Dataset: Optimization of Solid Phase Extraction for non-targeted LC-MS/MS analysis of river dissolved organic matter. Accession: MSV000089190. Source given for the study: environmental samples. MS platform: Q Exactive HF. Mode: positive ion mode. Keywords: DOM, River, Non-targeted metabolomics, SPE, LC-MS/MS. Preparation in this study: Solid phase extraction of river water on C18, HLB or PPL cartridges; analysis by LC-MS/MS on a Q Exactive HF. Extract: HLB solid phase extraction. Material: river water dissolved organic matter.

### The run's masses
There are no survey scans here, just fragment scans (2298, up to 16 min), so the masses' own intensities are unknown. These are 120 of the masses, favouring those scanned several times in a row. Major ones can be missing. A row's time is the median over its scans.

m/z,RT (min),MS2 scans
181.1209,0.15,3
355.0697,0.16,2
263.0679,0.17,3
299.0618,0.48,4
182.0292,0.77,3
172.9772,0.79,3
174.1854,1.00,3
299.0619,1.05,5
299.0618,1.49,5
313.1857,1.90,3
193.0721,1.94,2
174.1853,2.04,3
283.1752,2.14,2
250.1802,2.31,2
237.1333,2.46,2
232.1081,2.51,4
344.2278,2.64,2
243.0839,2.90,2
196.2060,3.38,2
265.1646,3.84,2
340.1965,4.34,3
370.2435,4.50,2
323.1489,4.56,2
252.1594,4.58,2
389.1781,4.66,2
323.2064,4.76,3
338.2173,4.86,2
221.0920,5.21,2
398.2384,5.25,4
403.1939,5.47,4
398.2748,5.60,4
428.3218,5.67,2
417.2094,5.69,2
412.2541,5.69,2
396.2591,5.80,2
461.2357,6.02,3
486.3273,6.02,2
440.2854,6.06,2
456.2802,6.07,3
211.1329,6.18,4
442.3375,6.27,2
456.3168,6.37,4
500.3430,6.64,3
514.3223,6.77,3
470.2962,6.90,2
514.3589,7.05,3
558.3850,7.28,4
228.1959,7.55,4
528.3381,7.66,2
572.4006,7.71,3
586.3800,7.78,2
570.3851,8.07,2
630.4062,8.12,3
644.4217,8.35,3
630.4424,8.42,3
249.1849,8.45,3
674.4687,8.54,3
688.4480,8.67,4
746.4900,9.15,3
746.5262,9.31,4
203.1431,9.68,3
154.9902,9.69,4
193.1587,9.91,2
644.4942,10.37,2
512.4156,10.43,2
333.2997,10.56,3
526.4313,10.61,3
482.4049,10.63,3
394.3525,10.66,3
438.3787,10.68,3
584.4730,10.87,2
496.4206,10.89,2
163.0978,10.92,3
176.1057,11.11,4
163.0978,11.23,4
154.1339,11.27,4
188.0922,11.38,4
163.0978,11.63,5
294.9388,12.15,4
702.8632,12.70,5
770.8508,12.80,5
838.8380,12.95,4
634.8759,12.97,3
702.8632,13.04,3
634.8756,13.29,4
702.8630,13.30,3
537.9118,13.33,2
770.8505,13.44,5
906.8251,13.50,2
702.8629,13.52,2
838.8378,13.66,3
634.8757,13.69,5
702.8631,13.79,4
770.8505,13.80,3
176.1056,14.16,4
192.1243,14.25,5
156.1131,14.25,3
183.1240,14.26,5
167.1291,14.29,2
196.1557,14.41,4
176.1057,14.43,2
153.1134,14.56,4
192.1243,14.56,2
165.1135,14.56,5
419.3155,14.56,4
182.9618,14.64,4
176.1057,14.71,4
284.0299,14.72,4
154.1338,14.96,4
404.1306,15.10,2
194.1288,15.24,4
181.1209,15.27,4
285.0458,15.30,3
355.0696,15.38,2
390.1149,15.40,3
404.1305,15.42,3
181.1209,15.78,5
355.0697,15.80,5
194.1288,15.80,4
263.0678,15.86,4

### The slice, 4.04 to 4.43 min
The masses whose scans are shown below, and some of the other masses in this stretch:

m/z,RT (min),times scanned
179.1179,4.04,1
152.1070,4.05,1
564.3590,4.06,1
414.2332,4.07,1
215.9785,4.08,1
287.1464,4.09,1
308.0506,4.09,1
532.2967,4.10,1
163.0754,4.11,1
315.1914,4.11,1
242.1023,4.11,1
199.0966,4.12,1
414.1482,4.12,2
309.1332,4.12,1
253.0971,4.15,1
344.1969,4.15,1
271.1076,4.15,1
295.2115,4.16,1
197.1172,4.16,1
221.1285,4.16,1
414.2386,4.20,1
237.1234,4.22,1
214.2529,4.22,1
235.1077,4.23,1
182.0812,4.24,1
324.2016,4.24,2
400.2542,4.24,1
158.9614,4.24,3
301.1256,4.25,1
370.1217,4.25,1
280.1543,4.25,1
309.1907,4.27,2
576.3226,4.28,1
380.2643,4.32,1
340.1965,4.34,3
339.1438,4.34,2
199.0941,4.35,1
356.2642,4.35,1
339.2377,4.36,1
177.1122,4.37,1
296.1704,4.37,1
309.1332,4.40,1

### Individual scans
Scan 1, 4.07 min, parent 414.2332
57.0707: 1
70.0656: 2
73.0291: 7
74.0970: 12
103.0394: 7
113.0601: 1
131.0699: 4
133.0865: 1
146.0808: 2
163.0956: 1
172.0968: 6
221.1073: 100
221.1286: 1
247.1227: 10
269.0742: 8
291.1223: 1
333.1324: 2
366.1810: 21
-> Fragments with one fitting formula: 172.0968 C8H14NO3+, 103.0394 C4H7O3+. Formula: undetermined. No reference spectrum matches.

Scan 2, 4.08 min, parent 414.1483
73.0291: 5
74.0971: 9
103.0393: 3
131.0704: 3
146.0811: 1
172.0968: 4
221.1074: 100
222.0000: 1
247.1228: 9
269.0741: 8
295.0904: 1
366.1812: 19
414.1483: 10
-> Likely formula C21H23N3O4S ([M+H]+, ion C21H24N3O4S+).
Ranked candidates for C21H23N3O4S [M+H]+: O=C(O)COCCN1CCN(C2=Nc3ccccc3S(=O)c3ccccc32)CC1 (in silico) (20%); something else (80%)
Peak assignments: 73.0291 C3H5O2+; 74.0971 C4H12N+; 172.0968 C8H14NO3+; 221.1074 C15H13N2+; 247.1228 C17H15N2+; 269.0741 C15H13N2OS+; 366.1812 C21H24N3O3+ (loss of OS); 414.1483 C21H24N3O4S+ precursor

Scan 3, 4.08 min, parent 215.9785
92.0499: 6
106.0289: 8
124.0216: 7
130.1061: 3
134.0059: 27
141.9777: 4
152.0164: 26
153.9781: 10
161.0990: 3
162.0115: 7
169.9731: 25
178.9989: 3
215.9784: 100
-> C7H5NO3S2, seen as [M+H]+. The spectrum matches 2-Benzothiazolesulfonic acid, O=S(=O)(O)c1nc2ccccc2s1 (MSI level 2). A positional isomer or stereoisomer could give the same spectrum.
Peak assignments: 92.0499 C6H6N+; 106.0289 C6H4NO+; 124.0216 C6H6NS+ (loss of CO3S); 134.0059 C7H4NS+ (piece *c1nc2ccccc2s1); 141.9777 C5H4NS2+ (loss of C2H2O3); 152.0164 C7H6NOS+ (loss of O2S); 153.9781 C6H4NS2+ (loss of CH2O3); 169.9731 C6H4NOS2+ (loss of CH2O2); 215.9784 C7H6NO3S2+ precursor

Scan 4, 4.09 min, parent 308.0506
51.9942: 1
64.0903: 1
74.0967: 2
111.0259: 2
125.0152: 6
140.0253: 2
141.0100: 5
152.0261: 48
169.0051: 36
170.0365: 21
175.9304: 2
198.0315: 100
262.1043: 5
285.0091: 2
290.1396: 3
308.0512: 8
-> Neutral formula C15H14ClNO2S ([M+H]+); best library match Clopidogrel carboxylic acid, SMILES c12ccsc1CCN(C(C(=O)O)c1ccccc1Cl)C2.
Peak assignments: 111.0259 C6H7S+; 125.0152 C7H6Cl+ chlorobenzyl; 141.0100 C7H6ClO+; 152.0261 C8H7ClN+; 169.0051 C8H6ClO2+ (piece *C(C(=O)O)c1ccccc1Cl); 170.0365 C8H9ClNO+; 198.0315 C9H9ClNO2+; 308.0512 C15H15ClNO2S+ precursor

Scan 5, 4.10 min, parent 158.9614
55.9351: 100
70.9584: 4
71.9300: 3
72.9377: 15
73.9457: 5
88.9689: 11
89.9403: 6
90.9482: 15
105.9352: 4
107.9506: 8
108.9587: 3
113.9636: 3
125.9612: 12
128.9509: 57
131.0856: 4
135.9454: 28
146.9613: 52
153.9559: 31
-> Likely salt cluster ion.

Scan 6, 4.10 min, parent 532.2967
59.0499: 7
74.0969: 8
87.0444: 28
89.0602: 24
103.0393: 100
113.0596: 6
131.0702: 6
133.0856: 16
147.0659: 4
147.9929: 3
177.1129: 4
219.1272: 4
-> Likely formula C22H42O13 ([M+NH4]+, ion C22H46NO13+).
Ranked candidates for C22H42O13 [M+NH4]+: COC(=O)CCOCCOCCOCCOCCOCCOCCOCCOCCOCC(=O)O (21%); O=CCOCCOCCOCCOCCOCCOCCOCCOCCOCCOCC(=O)O (18%); COC(=O)COCCOCCOCCOCCOCCOCCOCCOCCOCC(=O)OC (6%); CC(=O)OCCOCCOCCOCCOCCOCCOCCOCCOCCOCC(=O)O (6%); something else (49%)
Peak assignments: 59.0499 C3H7O+; 87.0444 C4H7O2+; 89.0602 C4H9O2+; 103.0393 C4H7O3+; 113.0596 C6H9O2+; 131.0702 C6H11O3+; 133.0856 C6H13O3+

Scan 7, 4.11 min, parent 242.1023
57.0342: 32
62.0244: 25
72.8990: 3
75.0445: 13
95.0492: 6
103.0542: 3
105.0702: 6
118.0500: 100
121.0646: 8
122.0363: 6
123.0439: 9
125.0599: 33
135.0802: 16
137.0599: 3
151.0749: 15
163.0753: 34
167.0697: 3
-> [M+H]+, C11H15NO5, COc1ccccc1OCC(O)COC(N)=O, methocarbamol [level 2].
Peak assignments: 57.0342 C3H5O+; 62.0244 CH4NO2+; 75.0445 C3H7O2+; 95.0492 C6H7O+; 103.0542 C8H7+; 105.0702 C8H9+; 118.0500 C4H8NO3+ (piece *CC(O)COC(N)=O); 121.0646 C8H9O+; 123.0439 C7H7O2+ (piece *Oc1ccccc1OC); 125.0599 C7H9O2+ (piece *Oc1ccccc1OC); 135.0802 C9H11O+; 137.0599 C8H9O2+ (piece *COc1ccccc1OC); 151.0749 C9H11O2+ (loss of C2H5NO3); 163.0753 C10H11O2+ (loss of CH5NO3)

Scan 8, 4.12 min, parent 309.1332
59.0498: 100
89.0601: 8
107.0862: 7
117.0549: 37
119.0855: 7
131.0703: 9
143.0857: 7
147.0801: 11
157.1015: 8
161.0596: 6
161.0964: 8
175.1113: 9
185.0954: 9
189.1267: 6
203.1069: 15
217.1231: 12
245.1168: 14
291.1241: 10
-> Likely formula C16H20O6 ([M+H]+, ion C16H21O6+).
Peak assignments: 59.0498 C3H7O+; 89.0601 C4H9O2+; 107.0862 C8H11+; 117.0549 C5H9O3+; 119.0855 C9H11+; 131.0703 C6H11O3+; 143.0857 C11H11+; 147.0801 C10H11O+; 157.1015 C12H13+; 161.0596 C10H9O2+; 161.0964 C11H13O+; 175.1113 C12H15O+; 185.0954 C13H13O+; 189.1267 C13H17O+; 203.1069 C13H15O2+; 217.1231 C14H17O2+ (loss of C2H4O4); 245.1168 C15H17O3+ (loss of CH2O2 + H2O); 291.1241 C16H19O5+ (loss of H2O)

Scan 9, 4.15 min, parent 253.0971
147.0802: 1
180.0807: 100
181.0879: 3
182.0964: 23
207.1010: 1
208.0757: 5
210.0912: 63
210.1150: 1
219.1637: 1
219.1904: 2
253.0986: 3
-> [M+H]+, C15H12N2O2, c1cccc2c1C1OC1c1ccccc1N2C(N)=O, Carbamazepine-10,11-epoxide [level 2] Alternative with the same formula: 2-Hydroxycarbamazepine (NC(=O)N1c2ccccc2C=Cc2cc(O)ccc21).
Peak assignments: 180.0807 C13H10N+ (loss of C2H3NO2); 182.0964 C13H12N+ (loss of C2HNO2); 208.0757 C14H10NO+ (loss of CH3NO); 210.0912 C14H12NO+ (loss of HNCO); 253.0986 C15H13N2O2+ precursor

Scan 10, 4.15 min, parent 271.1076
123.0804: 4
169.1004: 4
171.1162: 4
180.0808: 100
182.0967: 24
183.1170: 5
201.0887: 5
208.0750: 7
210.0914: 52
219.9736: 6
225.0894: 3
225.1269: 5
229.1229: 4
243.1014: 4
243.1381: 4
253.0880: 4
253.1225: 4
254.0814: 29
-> Likely formula C15H14N2O3 ([M+H]+, ion C15H15N2O3+).
Ranked candidates for C15H14N2O3 [M+H]+: 10,11-Dihydro-10,11-dihydroxycarbamazepine, NC(=O)N1c2ccccc2C(O)C(O)c2ccccc21 (36%); something else (64%)
Peak assignments: 180.0808 C13H10N+ (loss of C2H5NO3); 182.0967 C13H12N+ (loss of C2H3NO3); 183.1170 C14H15+ (loss of CN2O3); 208.0750 C14H10NO+ (loss of CH5NO2); 210.0914 C14H12NO+ (loss of CH3NO2); 254.0814 C15H12NO3+ (loss of NH3)

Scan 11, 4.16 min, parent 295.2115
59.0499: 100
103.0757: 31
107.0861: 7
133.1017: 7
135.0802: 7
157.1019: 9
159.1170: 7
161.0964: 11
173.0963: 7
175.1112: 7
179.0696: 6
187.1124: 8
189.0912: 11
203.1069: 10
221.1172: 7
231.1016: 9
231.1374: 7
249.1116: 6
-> Likely formula C14H30O6 ([M+H]+, ion C14H31O6+).
Peak assignments: 59.0499 C3H7O+; 103.0757 C5H11O2+; 107.0861 C8H11+; 133.1017 C10H13+; 135.0802 C9H11O+; 157.1019 C12H13+; 159.1170 C12H15+; 161.0964 C11H13O+

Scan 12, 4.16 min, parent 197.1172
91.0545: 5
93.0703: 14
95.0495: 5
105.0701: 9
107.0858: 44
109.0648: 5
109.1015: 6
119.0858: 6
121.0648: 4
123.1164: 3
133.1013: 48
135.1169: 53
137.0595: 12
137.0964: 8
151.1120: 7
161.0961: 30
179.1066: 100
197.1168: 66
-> Loliolide, C11H16O3, [M+H]+, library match (level 2). SMILES CC1(C)CC(O)CC2(C)OC(=O)C=C12 Stereochemistry is not determined.
Peak assignments: 91.0545 C7H7+; 93.0703 C7H9+; 95.0495 C6H7O+; 105.0701 C8H9+ (loss of C3H8O3); 107.0858 C8H11+ (loss of C3H6O3); 109.0648 C7H9O+ (loss of C4H8O2); 109.1015 C8H13+ (loss of C3H4O3); 119.0858 C9H11+ (loss of C2H6O3); 121.0648 C8H9O+ (loss of C3H8O2); 123.1164 C9H15+ (loss of C2H2O3); 133.1013 C10H13+ (loss of CH2O2 + H2O); 135.1169 C10H15+ (loss of CH2O3); 137.0595 C8H9O2+ (loss of C3H8O); 137.0964 C9H13O+ (loss of C2H4O2); 151.1120 C10H15O+ (loss of CH2O2); 161.0961 C11H13O+ (loss of 2 H2O); 179.1066 C11H15O2+ (loss of H2O); 197.1168 C11H17O3+ precursor

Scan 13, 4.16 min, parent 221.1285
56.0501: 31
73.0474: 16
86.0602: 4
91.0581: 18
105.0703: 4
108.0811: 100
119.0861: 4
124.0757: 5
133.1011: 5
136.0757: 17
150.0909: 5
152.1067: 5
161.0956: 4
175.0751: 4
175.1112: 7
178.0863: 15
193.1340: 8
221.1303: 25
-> Likely formula C12H16N2O2 ([M+H]+, ion C12H17N2O2+).
Peak assignments: 56.0501 C3H6N+; 86.0602 C4H8NO+; 108.0811 C7H10N+; 124.0757 C7H10NO+ (loss of C5H7NO); 133.1011 C10H13+ (loss of C2H4N2O2); 136.0757 C8H10NO+ (loss of C4H7NO); 150.0909 C9H12NO+ (loss of C3H5NO); 152.1067 C9H14NO+ (loss of C3H3NO); 178.0863 C10H12NO2+ (loss of C2H5N); 193.1340 C11H17N2O+ (loss of CO); 221.1303 C12H17N2O2+ precursor

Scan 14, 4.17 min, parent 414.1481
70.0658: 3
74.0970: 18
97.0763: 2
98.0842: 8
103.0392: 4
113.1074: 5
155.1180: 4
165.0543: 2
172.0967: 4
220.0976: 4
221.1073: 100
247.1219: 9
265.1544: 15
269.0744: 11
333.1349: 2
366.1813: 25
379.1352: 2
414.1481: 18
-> Likely formula C21H23N3O4S ([M+H]+, ion C21H24N3O4S+).
Ranked candidates for C21H23N3O4S [M+H]+: O=C(O)COCCN1CCN(C2=Nc3ccccc3S(=O)c3ccccc32)CC1 (in silico) (15%); something else (85%)
Peak assignments: 74.0970 C4H12N+; 103.0392 C4H7O3+; 113.1074 C6H13N2+; 172.0967 C8H14NO3+; 221.1073 C15H13N2+; 269.0744 C15H13N2OS+; 366.1813 C21H24N3O3+ (loss of OS); 414.1481 C21H24N3O4S+ precursor

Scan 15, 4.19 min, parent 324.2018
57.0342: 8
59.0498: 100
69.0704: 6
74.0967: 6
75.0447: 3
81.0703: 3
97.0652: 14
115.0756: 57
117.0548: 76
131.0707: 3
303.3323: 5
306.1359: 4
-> Likely formula C14H26O7 ([M+NH4]+, ion C14H30NO7+).
Peak assignments: 57.0342 C3H5O+; 59.0498 C3H7O+; 69.0704 C5H9+; 97.0652 C6H9O+; 115.0756 C6H11O2+; 117.0548 C5H9O3+

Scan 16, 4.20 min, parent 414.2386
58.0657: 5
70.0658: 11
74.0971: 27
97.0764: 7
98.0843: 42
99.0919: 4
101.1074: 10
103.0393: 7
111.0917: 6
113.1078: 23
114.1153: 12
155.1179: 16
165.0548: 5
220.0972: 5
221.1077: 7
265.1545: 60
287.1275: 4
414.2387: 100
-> [M+H]+ of C23H31N3O4: Cc1cccc(C)c1NC(=O)CN1CCN(CC(O)COc2ccccc2O)CC1, or an isomer much like it. Class: Phenol ethers.
Ranked candidates for C23H31N3O4 [M+H]+: Cc1cccc(C)c1NC(=O)CN1CCN(CC(O)COc2ccccc2O)CC1 (24%); Cc1cccc(C)c1NC(=O)CN1CCN(CC(O)COc2ccc(O)cc2)CC1 (in silico) (5%); something else (71%)
Peak assignments: 58.0657 C3H8N+; 70.0658 C4H8N+; 74.0971 C4H12N+; 97.0764 C5H9N2+; 99.0919 C5H11N2+; 101.1074 C5H13N2+; 103.0393 C4H7O3+; 111.0917 C6H11N2+; 113.1078 C6H13N2+; 155.1179 C8H15N2O+; 165.0548 C9H9O3+; 220.0972 C12H14NO3+; 221.1077 C15H13N2+; 265.1545 C14H21N2O3+; 287.1275 C17H19O4+; 414.2387 C23H32N3O4+ precursor

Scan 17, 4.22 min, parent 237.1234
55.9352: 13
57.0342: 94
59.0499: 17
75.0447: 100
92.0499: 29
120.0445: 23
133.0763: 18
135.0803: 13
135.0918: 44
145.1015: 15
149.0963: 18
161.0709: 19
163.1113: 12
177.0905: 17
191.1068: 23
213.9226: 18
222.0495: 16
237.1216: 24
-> Likely formula C12H16N2O3 ([M+H]+, ion C12H17N2O3+).
Peak assignments: 57.0342 C3H5O+; 59.0499 C3H7O+; 75.0447 C3H7O2+; 92.0499 C6H6N+; 120.0445 C7H6NO+; 133.0763 C8H9N2+; 135.0803 C9H11O+; 135.0918 C8H11N2+; 145.1015 C11H13+ (loss of CH4N2O3); 149.0963 C10H13O+ (loss of C2H4N2O2); 161.0709 C9H9N2O+ (loss of C3H8O2); 163.1113 C11H15O+ (loss of CH2N2O2); 177.0905 C11H13O2+ (loss of CH4N2O); 237.1216 C12H17N2O3+ precursor

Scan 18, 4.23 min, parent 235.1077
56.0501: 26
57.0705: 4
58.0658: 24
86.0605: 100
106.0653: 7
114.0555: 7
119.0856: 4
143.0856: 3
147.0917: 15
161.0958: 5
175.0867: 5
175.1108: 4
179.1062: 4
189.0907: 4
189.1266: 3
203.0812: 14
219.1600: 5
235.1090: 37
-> Likely formula C12H14N2O3 ([M+H]+, ion C12H15N2O3+).
Peak assignments: 56.0501 C3H6N+; 57.0705 C4H9+; 58.0658 C3H8N+; 86.0605 C4H8NO+; 106.0653 C7H8N+; 114.0555 C5H8NO2+; 147.0917 C9H11N2+ (loss of C3H4O3); 161.0958 C11H13O+ (loss of CH2N2O2); 175.0867 C10H11N2O+ (loss of C2H4O2); 179.1062 C11H15O2+ (loss of CN2O); 203.0812 C11H11N2O2+ (loss of CH4O); 235.1090 C12H15N2O3+ precursor

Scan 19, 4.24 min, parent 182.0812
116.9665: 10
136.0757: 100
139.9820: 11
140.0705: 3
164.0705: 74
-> Likely formula C9H11NO3 ([M+H]+, ion C9H12NO3+).
Peak assignments: 136.0757 C8H10NO+ (loss of CH2O2); 164.0705 C9H10NO2+ (loss of H2O)

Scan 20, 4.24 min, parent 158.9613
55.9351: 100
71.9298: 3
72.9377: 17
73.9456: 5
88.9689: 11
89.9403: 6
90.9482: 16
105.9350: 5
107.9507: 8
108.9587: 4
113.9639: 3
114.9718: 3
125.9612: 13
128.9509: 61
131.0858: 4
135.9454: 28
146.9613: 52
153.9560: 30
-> Likely salt cluster ion.

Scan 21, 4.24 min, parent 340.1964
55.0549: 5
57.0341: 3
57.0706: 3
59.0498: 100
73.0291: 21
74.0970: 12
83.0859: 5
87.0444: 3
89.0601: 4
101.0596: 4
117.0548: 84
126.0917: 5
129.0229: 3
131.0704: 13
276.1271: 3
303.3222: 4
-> Likely formula C14H26O8 ([M+NH4]+, ion C14H30NO8+).
Peak assignments: 55.0549 C4H7+; 59.0498 C3H7O+; 73.0291 C3H5O2+; 83.0859 C6H11+; 117.0548 C5H9O3+; 131.0704 C6H11O3+

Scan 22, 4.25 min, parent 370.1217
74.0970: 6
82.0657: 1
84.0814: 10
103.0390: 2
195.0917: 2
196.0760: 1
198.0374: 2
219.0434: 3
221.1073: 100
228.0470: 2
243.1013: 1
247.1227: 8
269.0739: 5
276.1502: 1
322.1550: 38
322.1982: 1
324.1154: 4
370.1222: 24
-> Likely formula C19H19N3O3S ([M+H]+, ion C19H20N3O3S+).
Ranked candidates for C19H19N3O3S [M+H]+: O=C(O)CN1CCN(C2=Nc3ccccc3S(=O)c3ccccc32)CC1 (in silico) (22%); something else (78%)
Peak assignments: 74.0970 C4H12N+; 84.0814 C5H10N+; 221.1073 C15H13N2+; 247.1227 C17H15N2+; 269.0739 C15H13N2OS+; 322.1550 C19H20N3O2+ (loss of OS); 370.1222 C19H20N3O3S+ precursor

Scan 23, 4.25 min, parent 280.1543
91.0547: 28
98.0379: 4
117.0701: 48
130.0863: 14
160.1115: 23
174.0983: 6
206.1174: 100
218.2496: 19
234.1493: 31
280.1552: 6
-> The ion is C15H22NO4+.
Peak assignments: 91.0547 C7H7+; 117.0701 C9H9+; 130.0863 C6H12NO2+; 160.1115 C11H14N+; 206.1174 C12H16NO2+ (loss of C3H6O2); 234.1493 C14H20NO2+ (loss of CH2O2); 280.1552 C15H22NO4+ precursor

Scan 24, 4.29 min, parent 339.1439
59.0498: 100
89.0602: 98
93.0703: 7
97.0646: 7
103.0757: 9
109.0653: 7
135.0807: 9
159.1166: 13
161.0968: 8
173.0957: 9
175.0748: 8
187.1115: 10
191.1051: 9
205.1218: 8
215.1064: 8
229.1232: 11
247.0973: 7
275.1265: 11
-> Ion formula probably C17H23O7+. A better scan would help confirm this.
Peak assignments: 59.0498 C3H7O+; 89.0602 C4H9O2+; 93.0703 C7H9+; 97.0646 C6H9O+; 103.0757 C5H11O2+; 109.0653 C7H9O+; 135.0807 C9H11O+; 159.1166 C12H15+; 161.0968 C11H13O+; 173.0957 C12H13O+; 175.0748 C11H11O2+; 187.1115 C13H15O+; 205.1218 C13H17O2+; 215.1064 C14H15O2+; 229.1232 C15H17O2+; 247.0973 C14H15O4+ (loss of C3H8O3)

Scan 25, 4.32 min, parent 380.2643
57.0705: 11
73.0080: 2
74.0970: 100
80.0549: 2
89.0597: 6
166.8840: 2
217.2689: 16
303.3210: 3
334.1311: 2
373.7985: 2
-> Ion formula probably C18H38NO7+.
Peak assignments: 57.0705 C4H9+; 74.0970 C4H12N+; 89.0597 C4H9O2+

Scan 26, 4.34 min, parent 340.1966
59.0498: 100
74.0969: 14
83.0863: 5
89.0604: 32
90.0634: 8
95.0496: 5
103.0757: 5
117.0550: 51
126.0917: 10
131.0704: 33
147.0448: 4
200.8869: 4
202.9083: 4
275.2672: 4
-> Likely formula C14H26O8 ([M+NH4]+, ion C14H30NO8+).
Peak assignments: 59.0498 C3H7O+; 83.0863 C6H11+; 89.0604 C4H9O2+; 95.0496 C6H7O+; 103.0757 C5H11O2+; 117.0550 C5H9O3+; 131.0704 C6H11O3+

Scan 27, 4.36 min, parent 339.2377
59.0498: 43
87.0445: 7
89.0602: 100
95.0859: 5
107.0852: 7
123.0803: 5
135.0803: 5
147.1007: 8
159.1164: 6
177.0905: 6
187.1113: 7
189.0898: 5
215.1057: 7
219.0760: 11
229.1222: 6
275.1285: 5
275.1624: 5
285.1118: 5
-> Likely formula C16H34O7 ([M+H]+, ion C16H35O7+).
Peak assignments: 59.0498 C3H7O+; 87.0445 C4H7O2+; 89.0602 C4H9O2+; 95.0859 C7H11+; 107.0852 C8H11+; 123.0803 C8H11O+; 135.0803 C9H11O+; 159.1164 C12H15+; 177.0905 C11H13O2+

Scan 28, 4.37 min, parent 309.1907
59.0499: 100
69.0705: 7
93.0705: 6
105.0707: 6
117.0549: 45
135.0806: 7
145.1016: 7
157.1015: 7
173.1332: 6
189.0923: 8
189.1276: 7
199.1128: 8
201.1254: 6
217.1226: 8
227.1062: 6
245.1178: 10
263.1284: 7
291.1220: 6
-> Ion formula probably C14H29O7+.
Ranked candidates for C14H28O7 [M+H]+: CC(CO)OCC(C)OCC(C)OCC(C)OCC(=O)O (21%); something else (79%)
Peak assignments: 59.0499 C3H7O+; 69.0705 C5H9+; 93.0705 C7H9+; 105.0707 C8H9+; 117.0549 C5H9O3+; 135.0806 C9H11O+; 145.1016 C11H13+; 157.1015 C12H13+; 173.1332 C13H17+; 189.1276 C13H17O+

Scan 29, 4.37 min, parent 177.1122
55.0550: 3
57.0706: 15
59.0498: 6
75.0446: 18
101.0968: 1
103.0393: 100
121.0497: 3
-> Likely (2-butoxyethoxy)acetic acid, CCCCOCCOCC(=O)O (C8H16O4, [M+H]+).
Ranked candidates for C8H16O4 [M+H]+: (2-butoxyethoxy)acetic acid, CCCCOCCOCC(=O)O (72%); something else (28%)
Peak assignments: 57.0706 C4H9+ (piece *CCCC); 59.0498 C3H7O+; 75.0446 C3H7O2+; 103.0393 C4H7O3+ (piece *CCOCC(=O)O)

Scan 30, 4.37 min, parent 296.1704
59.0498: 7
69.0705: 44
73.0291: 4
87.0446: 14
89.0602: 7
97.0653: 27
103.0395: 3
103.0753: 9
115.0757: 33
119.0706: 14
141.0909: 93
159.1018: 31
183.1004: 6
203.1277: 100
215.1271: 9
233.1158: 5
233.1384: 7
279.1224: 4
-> Likely formula C12H22O7 ([M+NH4]+, ion C12H26NO7+).
Peak assignments: 59.0498 C3H7O+; 69.0705 C5H9+; 73.0291 C3H5O2+; 87.0446 C4H7O2+; 89.0602 C4H9O2+; 97.0653 C6H9O+; 103.0753 C5H11O2+; 115.0757 C6H11O2+; 119.0706 C5H11O3+; 141.0909 C8H13O2+; 159.1018 C8H15O3+; 203.1277 C10H19O4+ (loss of C2H7NO3); 233.1384 C11H21O5+ (loss of CH5NO2)

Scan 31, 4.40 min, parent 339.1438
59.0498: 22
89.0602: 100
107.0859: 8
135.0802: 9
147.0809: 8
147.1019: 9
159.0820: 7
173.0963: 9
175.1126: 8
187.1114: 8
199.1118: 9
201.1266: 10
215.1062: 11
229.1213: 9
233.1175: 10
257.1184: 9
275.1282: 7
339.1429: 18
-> Likely formula C17H22O7 ([M+H]+, ion C17H23O7+).
Ranked candidates for C17H22O7 [M+H]+: CC(=O)OC1C(C)C2C=CC(=O)C2(C)CC2C1OC(=O)C2(O)CO (5%); CC(=O)OC1C2C(C(=O)OC2(C)C)C2(O)CCC3C(=O)OC1C32C (4%); CC(=O)OCC12CC3OC(=O)C(C)C3CC1C(C)C1OC(=O)C2O1 (4%); something else (87%)
Peak assignments: 59.0498 C3H7O+; 89.0602 C4H9O2+; 107.0859 C8H11+; 135.0802 C9H11O+; 147.0809 C10H11O+; 147.1019 C7H15O3+; 173.0963 C12H13O+; 175.1126 C12H15O+; 187.1114 C13H15O+; 199.1118 C14H15O+; 215.1062 C14H15O2+; 233.1175 C14H17O3+; 257.1184 C16H17O3+; 275.1282 C16H19O4+ (loss of CH2O2 + H2O); 339.1429 C17H23O7+ precursor

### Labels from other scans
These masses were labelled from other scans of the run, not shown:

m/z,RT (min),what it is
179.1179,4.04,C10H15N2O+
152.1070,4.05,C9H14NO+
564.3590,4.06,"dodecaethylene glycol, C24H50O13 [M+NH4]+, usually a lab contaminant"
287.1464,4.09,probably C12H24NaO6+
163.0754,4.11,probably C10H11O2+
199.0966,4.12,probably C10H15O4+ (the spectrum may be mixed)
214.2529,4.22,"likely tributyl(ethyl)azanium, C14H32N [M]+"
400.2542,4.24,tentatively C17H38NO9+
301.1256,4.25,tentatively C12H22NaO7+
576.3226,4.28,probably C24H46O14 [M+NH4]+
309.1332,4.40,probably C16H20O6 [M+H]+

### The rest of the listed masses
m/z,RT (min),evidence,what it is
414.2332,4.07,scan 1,unlabelled
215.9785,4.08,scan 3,"putatively 2-Benzothiazolesulfonic acid, C7H5NO3S2 [M+H]+, usually a lab contaminant"
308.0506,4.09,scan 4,"putatively Clopidogrel carboxylic acid, C15H14ClNO2S [M+H]+"
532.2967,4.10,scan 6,probably C22H42O13 [M+NH4]+
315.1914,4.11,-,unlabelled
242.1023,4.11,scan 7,"putatively methocarbamol, C11H15NO5 [M+H]+"
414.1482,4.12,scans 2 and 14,probably C21H23N3O4S [M+H]+
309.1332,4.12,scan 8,probably C16H20O6 [M+H]+
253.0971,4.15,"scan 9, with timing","putatively Carbamazepine-10,11-epoxide or an isomer, C15H12N2O2 [M+H]+, though it may just be [M+H-H2O]+ of the molecule that gives 271.1076 (C15H14N2O3)"
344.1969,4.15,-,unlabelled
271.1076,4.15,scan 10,probably C15H14N2O3 [M+H]+
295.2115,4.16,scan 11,probably C14H30O6 [M+H]+
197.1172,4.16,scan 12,"putatively Loliolide, C11H16O3 [M+H]+"
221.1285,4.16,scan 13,probably C12H16N2O2 [M+H]+
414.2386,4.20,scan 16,"Cc1cccc(C)c1NC(=O)CN1CCN(CC(O)COc2ccccc2O)CC1 or an isomer, C23H31N3O4 [M+H]+"
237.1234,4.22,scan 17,probably C12H16N2O3 [M+H]+
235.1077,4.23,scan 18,probably C12H14N2O3 [M+H]+
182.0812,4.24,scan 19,probably C9H11NO3 [M+H]+
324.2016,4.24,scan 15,probably C14H26O7 [M+NH4]+
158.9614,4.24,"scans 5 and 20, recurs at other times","probably a salt cluster ion (perhaps background, or a peak's tail)"
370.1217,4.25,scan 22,probably C19H19N3O3S [M+H]+
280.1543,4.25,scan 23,C15H22NO4+
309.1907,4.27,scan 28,tentatively C14H29O7+
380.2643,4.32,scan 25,tentatively C18H38NO7+
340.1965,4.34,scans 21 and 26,"probably C14H26O8 [M+NH4]+, in a PEG-type series, so probably a contaminant"
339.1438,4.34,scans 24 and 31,probably C17H22O7 [M+H]+
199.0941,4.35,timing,"probably [M+Na]+ of the molecule that gives 177.1122 (likely (2-butoxyethoxy)acetic acid), usually a lab contaminant"
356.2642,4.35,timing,probably [M+NH4]+ of the molecule that gives 339.2377 (C16H34O7)
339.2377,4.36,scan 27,probably C16H34O7 [M+H]+
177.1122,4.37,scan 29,"likely (2-butoxyethoxy)acetic acid, C8H16O4 [M+H]+, usually a lab contaminant"
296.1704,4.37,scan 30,"probably C12H22O7 [M+NH4]+, in a PEG-type series, so probably a contaminant"

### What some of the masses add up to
- At 4.36 min, 2 masses probably come from one molecule, C16H34O7: 339.2377 [M+H]+ and 356.2642 [M+NH4]+.
- At 4.37 min, 2 masses probably come from one molecule, likely (2-butoxyethoxy)acetic acid (C8H16O4), usually a lab contaminant: 177.1122 [M+H]+ and 199.0941 [M+Na]+.